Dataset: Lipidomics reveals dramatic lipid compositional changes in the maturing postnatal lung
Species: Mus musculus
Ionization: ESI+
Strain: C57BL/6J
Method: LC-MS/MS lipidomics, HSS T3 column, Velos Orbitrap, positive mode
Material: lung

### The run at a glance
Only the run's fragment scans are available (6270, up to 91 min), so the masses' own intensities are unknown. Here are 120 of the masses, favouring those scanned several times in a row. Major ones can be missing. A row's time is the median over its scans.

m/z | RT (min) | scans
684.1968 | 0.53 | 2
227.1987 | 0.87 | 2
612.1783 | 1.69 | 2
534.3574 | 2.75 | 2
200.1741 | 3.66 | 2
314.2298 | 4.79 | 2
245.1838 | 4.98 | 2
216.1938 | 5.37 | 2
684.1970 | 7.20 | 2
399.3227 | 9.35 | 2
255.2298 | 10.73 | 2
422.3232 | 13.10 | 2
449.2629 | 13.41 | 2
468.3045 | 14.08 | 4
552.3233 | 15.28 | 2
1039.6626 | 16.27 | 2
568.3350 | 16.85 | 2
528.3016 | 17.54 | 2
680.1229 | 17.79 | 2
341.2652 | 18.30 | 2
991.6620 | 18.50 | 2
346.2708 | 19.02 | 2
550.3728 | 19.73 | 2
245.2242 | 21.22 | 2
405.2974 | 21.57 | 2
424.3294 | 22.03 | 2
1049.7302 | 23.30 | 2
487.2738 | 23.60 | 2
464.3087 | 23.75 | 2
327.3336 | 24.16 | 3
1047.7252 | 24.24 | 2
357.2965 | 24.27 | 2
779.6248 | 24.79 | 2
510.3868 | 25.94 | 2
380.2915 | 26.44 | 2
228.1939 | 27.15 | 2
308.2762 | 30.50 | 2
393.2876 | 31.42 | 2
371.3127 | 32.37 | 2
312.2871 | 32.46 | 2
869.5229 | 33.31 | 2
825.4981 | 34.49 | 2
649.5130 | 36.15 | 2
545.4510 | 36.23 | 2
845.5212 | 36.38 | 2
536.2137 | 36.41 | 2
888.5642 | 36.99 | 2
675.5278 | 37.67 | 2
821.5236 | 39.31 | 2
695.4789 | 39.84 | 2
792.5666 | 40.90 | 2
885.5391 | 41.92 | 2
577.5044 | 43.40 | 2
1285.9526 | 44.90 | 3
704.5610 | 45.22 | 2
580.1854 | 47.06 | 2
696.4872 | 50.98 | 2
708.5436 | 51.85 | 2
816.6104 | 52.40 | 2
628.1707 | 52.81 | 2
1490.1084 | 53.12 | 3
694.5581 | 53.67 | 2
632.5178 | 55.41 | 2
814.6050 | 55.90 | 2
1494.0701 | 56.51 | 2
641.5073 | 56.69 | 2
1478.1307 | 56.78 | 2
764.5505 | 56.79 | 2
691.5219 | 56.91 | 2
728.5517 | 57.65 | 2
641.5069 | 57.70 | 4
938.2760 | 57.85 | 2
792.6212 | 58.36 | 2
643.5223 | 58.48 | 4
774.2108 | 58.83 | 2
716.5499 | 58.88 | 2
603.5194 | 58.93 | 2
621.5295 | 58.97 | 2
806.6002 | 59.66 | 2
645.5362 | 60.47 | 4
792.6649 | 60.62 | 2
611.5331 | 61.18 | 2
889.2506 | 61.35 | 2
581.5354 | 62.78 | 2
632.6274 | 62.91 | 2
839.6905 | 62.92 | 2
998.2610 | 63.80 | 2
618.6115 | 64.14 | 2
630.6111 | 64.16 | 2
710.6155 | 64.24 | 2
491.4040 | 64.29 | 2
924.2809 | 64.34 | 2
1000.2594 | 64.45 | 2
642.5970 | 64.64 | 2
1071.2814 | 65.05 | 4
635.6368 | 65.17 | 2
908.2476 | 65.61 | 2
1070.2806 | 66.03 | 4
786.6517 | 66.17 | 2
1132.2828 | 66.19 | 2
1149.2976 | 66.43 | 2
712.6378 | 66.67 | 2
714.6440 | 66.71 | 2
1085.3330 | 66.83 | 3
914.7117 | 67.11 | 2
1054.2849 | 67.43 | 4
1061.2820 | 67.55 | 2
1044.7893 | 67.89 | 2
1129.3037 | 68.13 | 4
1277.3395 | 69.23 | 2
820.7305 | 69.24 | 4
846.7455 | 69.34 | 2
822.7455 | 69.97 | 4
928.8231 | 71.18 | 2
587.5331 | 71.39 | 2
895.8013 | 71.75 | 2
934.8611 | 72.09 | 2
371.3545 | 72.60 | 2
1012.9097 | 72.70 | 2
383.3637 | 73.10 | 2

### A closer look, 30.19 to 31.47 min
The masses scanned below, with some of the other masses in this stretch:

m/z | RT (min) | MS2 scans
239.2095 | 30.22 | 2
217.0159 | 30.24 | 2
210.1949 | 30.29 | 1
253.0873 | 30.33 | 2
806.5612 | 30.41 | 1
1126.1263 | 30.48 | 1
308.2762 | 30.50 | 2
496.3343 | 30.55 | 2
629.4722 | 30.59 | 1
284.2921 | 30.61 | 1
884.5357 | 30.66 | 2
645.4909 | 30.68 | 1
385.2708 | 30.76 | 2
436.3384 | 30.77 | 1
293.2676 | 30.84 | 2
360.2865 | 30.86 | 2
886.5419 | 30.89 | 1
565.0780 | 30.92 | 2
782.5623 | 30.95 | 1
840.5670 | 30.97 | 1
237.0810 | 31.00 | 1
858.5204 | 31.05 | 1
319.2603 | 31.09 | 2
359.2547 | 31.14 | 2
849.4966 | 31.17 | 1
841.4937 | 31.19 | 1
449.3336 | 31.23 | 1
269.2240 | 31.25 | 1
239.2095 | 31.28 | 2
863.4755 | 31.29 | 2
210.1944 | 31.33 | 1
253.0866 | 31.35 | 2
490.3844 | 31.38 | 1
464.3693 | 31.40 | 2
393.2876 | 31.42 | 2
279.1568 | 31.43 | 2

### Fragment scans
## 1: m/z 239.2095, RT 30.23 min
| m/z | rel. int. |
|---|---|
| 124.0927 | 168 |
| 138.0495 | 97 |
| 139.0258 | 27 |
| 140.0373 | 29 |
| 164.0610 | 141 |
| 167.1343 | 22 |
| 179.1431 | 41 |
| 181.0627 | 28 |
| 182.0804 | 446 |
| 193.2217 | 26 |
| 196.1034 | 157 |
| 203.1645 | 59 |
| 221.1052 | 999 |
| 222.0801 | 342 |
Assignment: Ion formula C14H27N2O+; adduct and structure open. This scan alone may not settle the call. Much of the strong signal is not assigned to this ion.

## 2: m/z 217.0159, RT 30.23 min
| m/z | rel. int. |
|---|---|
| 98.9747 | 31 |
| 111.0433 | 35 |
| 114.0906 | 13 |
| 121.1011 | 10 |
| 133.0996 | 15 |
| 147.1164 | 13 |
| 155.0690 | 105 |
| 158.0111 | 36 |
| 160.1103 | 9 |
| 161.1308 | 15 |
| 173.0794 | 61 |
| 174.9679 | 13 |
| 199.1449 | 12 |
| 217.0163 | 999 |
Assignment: Small ions: 111.0433 C6H7O2+. No formula scored well. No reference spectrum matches.

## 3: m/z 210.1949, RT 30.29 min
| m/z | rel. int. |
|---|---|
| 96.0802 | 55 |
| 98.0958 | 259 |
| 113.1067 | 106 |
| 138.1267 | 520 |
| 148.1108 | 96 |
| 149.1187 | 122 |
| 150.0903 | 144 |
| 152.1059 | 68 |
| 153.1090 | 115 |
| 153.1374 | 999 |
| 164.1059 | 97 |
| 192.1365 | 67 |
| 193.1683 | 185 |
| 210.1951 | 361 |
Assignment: Likely formula C12H23N3 ([M+H]+, ion C12H24N3+).
Fragment ions:
- 96.0802 = C6H10N+ (C6H14N2 lost)
- 98.0958 = C6H12N+ (C6H12N2 lost)
- 113.1067 = C6H13N2+ (C6H11N lost)
- 138.1267 = C9H16N+ (C3H8N2 lost)
- 149.1187 = C10H15N+•
- 153.1374 = C9H17N2+ (C3H7N lost)
- 193.1683 = C12H21N2+ (NH3 lost)
- 210.1951 = C12H24N3+ (precursor)

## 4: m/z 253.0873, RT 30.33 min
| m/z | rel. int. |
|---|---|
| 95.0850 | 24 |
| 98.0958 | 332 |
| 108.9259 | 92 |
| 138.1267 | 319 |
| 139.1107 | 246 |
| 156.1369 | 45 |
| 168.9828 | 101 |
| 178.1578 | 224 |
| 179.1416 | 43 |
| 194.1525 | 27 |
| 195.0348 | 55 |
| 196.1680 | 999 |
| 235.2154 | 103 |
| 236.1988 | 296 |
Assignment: Small ions: 139.1107 C9H15O+. No formula scored well. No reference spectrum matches.

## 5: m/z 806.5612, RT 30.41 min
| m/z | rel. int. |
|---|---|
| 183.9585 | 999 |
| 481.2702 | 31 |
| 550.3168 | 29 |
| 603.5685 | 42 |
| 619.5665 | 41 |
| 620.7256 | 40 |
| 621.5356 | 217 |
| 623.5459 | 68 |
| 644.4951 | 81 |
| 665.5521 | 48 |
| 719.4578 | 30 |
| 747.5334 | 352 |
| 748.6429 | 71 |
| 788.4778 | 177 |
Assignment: Tentative composition C46H81NO8P+. Much of the strong signal is not assigned to this ion.

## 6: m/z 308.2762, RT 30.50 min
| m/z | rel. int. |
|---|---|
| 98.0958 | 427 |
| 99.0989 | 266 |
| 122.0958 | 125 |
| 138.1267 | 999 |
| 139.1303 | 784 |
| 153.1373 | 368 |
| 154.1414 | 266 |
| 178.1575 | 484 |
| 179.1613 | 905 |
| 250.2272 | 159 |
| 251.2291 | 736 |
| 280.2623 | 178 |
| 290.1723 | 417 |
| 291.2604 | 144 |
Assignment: Small ions: 98.0958 C6H12N+. No formula scored well. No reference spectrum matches.

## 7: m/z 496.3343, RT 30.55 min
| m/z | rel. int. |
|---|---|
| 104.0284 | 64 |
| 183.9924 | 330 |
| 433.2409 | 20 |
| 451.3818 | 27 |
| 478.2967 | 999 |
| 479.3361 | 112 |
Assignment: Ion formula C24H51NO7P+; adduct and structure open. This scan alone may not settle the call. Much of the strong signal is not assigned to this ion.

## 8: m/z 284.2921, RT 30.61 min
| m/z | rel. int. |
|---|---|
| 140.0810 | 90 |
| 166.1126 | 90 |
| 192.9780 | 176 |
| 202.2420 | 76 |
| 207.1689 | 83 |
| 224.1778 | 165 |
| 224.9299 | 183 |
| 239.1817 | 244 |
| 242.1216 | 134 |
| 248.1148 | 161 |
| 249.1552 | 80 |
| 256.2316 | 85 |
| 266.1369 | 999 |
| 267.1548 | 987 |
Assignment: Tentative composition C18H38NO+. Much of the strong signal is not assigned to this ion.

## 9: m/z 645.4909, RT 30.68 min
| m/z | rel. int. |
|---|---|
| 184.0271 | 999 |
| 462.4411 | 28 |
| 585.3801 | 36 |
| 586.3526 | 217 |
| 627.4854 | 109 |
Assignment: Tentative composition C35H70N2O6P+.
Fragment ions:
- 184.0271 = C8H9O3P+•

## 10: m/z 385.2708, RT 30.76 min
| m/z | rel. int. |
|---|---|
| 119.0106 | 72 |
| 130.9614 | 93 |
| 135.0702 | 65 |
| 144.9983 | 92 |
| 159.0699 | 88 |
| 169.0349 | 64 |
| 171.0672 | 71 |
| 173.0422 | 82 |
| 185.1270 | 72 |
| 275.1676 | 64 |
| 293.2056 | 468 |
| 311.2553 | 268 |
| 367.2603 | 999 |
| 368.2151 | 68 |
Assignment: Ion formula C25H37O3+; adduct and structure open. This scan alone may not settle the call.
Fragment ions:
- 367.2603 = C25H35O2+ (H2O lost)

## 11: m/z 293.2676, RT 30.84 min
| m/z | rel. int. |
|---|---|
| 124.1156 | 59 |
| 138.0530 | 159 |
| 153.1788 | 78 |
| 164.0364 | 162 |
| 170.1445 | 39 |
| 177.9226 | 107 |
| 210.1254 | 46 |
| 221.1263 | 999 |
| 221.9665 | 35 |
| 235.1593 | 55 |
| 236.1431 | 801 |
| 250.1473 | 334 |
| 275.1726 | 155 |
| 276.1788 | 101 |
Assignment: Ion formula C17H33N4+; adduct and structure open. This scan alone may not settle the call. Much of the strong signal is not assigned to this ion.

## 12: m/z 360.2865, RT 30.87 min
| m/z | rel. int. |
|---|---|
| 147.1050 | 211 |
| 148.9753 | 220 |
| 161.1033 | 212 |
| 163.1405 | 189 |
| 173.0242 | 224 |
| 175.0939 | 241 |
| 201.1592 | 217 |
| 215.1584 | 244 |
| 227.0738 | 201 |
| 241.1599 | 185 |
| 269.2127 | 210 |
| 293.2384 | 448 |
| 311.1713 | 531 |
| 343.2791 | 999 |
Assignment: Ion formula C23H38NO2+; adduct and structure open. This scan alone may not settle the call. Much of the strong signal is not assigned to this ion.

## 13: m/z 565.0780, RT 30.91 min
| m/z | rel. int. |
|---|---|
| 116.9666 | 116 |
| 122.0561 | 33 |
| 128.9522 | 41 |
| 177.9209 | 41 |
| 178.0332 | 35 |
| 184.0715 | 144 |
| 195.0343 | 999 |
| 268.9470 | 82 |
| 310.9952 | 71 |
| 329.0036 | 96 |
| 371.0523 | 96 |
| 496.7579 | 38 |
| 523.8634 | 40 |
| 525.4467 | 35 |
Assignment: Tentatively dTDP-D-glucose, Cc1cn(C2CC(O)C(COP(=O)(O)OP(=O)(O)OC3OC(CO)C(O)C(O)C3O)O2)c(=O)[nH]c1=O or a related isomer (C16H26N2O16P2, [M+H]+). This scan alone may not settle the call.
Fragment ions:
- 184.0715 = C5H15NO4P+
- 371.0523 = C14H17N2O6P2+

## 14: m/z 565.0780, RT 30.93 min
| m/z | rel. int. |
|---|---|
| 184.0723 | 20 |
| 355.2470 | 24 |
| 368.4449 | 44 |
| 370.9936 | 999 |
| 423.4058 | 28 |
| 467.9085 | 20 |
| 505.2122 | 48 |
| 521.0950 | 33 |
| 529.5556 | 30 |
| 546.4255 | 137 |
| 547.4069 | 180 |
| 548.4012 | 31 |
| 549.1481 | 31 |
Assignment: Tentative composition C16H27N2O16P2+.

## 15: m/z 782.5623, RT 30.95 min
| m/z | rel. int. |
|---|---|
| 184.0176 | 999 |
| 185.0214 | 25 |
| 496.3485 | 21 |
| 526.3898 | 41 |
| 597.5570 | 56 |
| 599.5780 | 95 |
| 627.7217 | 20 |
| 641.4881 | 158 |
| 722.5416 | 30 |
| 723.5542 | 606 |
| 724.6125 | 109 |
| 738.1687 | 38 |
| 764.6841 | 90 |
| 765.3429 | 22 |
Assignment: Tentative composition C44H81NO8P+.

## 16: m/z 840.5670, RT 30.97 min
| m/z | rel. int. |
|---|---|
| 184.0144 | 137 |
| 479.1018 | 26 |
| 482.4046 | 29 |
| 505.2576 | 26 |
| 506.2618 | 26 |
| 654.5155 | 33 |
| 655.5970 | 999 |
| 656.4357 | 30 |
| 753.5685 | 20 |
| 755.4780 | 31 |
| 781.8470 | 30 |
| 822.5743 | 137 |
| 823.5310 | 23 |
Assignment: Tentative composition C46H83NO10P+.
Fragment ions:
- 184.0144 = C7H7NO3P+
- 655.5970 = C44H79O3+ (C2H4NO7P lost)

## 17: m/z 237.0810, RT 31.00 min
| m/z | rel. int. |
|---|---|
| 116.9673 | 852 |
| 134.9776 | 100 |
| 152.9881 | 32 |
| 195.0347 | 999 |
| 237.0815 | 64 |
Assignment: Likely inorganic or metal-containing ion.

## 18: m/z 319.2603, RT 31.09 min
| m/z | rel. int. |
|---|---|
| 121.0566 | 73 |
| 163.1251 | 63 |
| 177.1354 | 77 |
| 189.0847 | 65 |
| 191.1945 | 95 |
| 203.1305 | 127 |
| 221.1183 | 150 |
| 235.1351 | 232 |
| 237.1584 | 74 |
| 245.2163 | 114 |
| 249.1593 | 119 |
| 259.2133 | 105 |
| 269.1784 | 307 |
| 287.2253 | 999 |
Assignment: Ion formula C21H35O2+; adduct and structure open. This scan alone may not settle the call. Much of the strong signal is not assigned to this ion.

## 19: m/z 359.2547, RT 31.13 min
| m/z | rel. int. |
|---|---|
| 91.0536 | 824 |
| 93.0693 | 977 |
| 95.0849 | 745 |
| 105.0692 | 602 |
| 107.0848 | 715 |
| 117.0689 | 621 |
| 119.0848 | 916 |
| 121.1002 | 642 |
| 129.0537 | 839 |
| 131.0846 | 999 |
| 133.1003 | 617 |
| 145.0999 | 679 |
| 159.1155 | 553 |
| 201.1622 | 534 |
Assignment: Ion formula C23H35O3+; adduct and structure open.
Fragment ions:
- 91.0536 = C7H7+
- 93.0693 = C7H9+
- 95.0849 = C7H11+
- 105.0692 = C8H9+
- 107.0848 = C8H11+
- 117.0689 = C9H9+
- 119.0848 = C9H11+
- 121.1002 = C9H13+
- 129.0537 = C6H9O3+
- 131.0846 = C10H11+
- 133.1003 = C10H13+
- 145.0999 = C11H13+
- 159.1155 = C12H15+
- 201.1622 = C15H21+ (C8H14O3 lost)

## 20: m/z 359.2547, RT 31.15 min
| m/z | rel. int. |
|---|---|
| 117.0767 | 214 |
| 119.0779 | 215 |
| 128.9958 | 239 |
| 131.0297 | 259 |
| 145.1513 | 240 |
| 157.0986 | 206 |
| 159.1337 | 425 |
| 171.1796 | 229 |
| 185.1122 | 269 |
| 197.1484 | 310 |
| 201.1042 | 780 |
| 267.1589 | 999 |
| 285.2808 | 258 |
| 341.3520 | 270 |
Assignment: Tentative composition C23H35O3+. Much of the strong signal is not assigned to this ion.

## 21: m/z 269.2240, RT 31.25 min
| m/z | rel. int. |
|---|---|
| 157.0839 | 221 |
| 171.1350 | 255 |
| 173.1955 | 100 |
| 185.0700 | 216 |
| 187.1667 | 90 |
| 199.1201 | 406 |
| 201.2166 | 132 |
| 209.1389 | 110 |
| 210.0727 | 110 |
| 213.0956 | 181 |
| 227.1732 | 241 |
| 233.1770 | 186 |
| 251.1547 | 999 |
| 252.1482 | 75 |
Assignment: Tentative composition C20H29+. Another ion of the same compound would help confirm this. Much of the strong signal is not assigned to this ion.

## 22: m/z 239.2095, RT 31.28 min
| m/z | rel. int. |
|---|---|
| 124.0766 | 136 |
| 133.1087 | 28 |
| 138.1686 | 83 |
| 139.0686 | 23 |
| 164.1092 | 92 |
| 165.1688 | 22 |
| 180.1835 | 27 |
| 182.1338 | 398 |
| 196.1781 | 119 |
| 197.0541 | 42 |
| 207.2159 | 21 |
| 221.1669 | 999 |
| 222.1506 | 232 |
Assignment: Ion formula C14H27N2O+; adduct and structure open. This scan alone may not settle the call. Much of the strong signal is not assigned to this ion.

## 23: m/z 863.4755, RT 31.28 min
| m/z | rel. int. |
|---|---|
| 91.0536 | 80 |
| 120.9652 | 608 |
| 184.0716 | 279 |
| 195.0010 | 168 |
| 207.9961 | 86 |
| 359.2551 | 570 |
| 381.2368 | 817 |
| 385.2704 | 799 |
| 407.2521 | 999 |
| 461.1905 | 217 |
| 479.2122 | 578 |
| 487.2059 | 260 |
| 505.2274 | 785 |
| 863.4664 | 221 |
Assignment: Small ions: 91.0536 C7H7+. No formula scored well. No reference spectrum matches.

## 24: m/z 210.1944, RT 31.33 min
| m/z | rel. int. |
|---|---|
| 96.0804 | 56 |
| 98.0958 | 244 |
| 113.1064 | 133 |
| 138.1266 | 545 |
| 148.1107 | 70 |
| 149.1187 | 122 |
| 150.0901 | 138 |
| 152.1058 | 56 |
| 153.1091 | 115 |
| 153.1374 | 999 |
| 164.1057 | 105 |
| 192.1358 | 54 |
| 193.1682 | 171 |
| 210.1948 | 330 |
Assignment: Likely formula C12H23N3 ([M+H]+, ion C12H24N3+).
Fragment ions:
- 96.0804 = C6H10N+ (C6H14N2 lost)
- 98.0958 = C6H12N+ (C6H12N2 lost)
- 113.1064 = C6H13N2+ (C6H11N lost)
- 138.1266 = C9H16N+ (C3H8N2 lost)
- 149.1187 = C10H15N+•
- 153.1374 = C9H17N2+ (C3H7N lost)
- 193.1682 = C12H21N2+ (NH3 lost)
- 210.1948 = C12H24N3+ (precursor)

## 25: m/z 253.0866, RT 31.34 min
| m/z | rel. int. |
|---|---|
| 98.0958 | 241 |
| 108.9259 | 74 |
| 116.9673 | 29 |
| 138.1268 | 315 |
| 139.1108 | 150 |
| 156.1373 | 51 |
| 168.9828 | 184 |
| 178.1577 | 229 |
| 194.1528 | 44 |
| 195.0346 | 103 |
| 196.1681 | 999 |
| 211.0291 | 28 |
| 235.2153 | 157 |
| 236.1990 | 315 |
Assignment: Small ions: 139.1108 C9H15O+, 98.0958 C6H12N+. No formula scored well. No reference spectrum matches.

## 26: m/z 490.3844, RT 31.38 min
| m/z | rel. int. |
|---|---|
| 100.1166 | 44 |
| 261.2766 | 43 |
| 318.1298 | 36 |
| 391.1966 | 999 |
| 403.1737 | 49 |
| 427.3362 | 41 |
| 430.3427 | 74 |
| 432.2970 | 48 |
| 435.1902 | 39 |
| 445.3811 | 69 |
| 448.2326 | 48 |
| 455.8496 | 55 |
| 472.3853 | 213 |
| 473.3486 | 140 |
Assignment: Tentative composition C30H52NO4+. Much of the strong signal is not assigned to this ion.

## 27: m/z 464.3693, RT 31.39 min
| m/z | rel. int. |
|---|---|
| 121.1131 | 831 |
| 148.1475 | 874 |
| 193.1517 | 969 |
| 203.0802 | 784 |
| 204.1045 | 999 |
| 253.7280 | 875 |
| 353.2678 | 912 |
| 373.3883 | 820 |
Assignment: Tentative composition C28H50NO4+.

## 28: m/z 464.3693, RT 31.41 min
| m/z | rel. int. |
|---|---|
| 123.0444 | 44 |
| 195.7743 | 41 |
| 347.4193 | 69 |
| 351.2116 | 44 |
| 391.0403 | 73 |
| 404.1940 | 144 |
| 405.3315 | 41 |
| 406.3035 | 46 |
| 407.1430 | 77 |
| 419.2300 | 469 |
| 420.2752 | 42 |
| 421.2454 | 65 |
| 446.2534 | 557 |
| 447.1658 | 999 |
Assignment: Tentative composition C28H50NO4+. Much of the strong signal is not assigned to this ion.

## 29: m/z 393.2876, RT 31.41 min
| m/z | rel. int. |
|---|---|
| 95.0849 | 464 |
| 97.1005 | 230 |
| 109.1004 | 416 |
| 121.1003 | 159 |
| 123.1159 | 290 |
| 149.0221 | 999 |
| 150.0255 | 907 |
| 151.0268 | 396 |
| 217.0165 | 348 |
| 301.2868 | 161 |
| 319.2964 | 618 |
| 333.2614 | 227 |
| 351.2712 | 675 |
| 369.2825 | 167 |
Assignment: Small ions: 123.1159 C9H15+, 121.1003 C9H13+, 109.1004 C8H13+, 97.1005 C7H13+, 95.0849 C7H11+. No formula scored well. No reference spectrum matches.

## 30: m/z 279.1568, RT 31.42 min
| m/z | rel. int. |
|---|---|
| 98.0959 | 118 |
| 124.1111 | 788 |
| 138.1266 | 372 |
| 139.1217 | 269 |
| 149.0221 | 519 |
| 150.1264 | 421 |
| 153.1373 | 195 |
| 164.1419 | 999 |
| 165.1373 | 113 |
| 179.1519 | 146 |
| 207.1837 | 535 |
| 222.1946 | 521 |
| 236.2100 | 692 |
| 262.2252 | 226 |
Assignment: Tentative composition C16H23O4+. Much of the strong signal is not assigned to this ion.

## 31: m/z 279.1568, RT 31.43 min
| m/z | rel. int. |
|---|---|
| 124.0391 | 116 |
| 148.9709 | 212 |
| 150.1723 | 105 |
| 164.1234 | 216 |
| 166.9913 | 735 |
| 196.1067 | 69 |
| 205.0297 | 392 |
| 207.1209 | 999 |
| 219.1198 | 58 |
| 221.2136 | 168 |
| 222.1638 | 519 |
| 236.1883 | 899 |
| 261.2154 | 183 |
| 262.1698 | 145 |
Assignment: Tentative composition C16H23O4+. This scan alone may not settle the call. Much of the strong signal is not assigned to this ion.

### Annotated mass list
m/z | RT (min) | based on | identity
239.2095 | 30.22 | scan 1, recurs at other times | probably C14H27N2O+ (the spectrum may be mixed) (perhaps background, or a peak's tail)
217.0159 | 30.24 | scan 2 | unassigned
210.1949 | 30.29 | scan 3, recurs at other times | probably C12H23N3 [M+H]+ (perhaps background, or a peak's tail)
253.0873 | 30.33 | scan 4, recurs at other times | unassigned (perhaps background, or a peak's tail)
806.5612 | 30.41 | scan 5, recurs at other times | tentatively C46H81NO8P+ (the spectrum may be mixed) (perhaps background, or a peak's tail)
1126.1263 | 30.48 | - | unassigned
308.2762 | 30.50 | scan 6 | unassigned
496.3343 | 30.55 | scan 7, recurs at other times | probably C24H51NO7P+ (the spectrum may be mixed) (perhaps background, or a peak's tail)
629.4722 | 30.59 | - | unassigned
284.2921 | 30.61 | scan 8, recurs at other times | tentatively C18H38NO+ (the spectrum may be mixed) (perhaps background, or a peak's tail)
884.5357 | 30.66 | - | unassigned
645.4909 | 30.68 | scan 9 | tentatively C35H70N2O6P+
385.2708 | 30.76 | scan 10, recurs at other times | probably C25H37O3+ (perhaps background, or a peak's tail)
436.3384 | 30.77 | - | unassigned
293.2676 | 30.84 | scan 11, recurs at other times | probably C17H33N4+ (the spectrum may be mixed) (perhaps background, or a peak's tail)
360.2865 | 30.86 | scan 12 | probably C23H38NO2+ (the spectrum may be mixed)
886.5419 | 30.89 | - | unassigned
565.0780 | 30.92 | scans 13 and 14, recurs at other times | tentatively dTDP-D-glucose or an isomer, C16H26N2O16P2 [M+H]+ (perhaps background, or a peak's tail)
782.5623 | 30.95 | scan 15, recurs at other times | tentatively C44H81NO8P+ (perhaps background, or a peak's tail)
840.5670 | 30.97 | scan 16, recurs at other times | tentatively C46H83NO10P+ (perhaps background, or a peak's tail)
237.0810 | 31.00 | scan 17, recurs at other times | probably an inorganic or metal-containing ion (perhaps background, or a peak's tail)
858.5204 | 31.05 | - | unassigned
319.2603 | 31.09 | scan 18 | probably C21H35O2+ (the spectrum may be mixed)
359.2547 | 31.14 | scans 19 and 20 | C23H35O3+
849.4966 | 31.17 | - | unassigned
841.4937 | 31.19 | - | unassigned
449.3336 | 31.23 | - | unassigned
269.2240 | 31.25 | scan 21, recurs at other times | tentatively C20H29+ (the spectrum may be mixed) (perhaps background, or a peak's tail)
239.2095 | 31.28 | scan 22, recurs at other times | probably C14H27N2O+ (the spectrum may be mixed) (perhaps background, or a peak's tail)
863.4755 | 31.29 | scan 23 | unassigned
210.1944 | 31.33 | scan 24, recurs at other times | probably C12H23N3 [M+H]+ (perhaps background, or a peak's tail)
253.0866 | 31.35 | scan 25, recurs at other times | unassigned (perhaps background, or a peak's tail)
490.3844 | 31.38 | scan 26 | tentatively C30H52NO4+ (the spectrum may be mixed)
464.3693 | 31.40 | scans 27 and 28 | tentatively C28H50NO4+
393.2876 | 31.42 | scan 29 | unassigned
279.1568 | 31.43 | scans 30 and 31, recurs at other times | tentatively C16H23O4+ (the spectrum may be mixed) (perhaps background, or a peak's tail)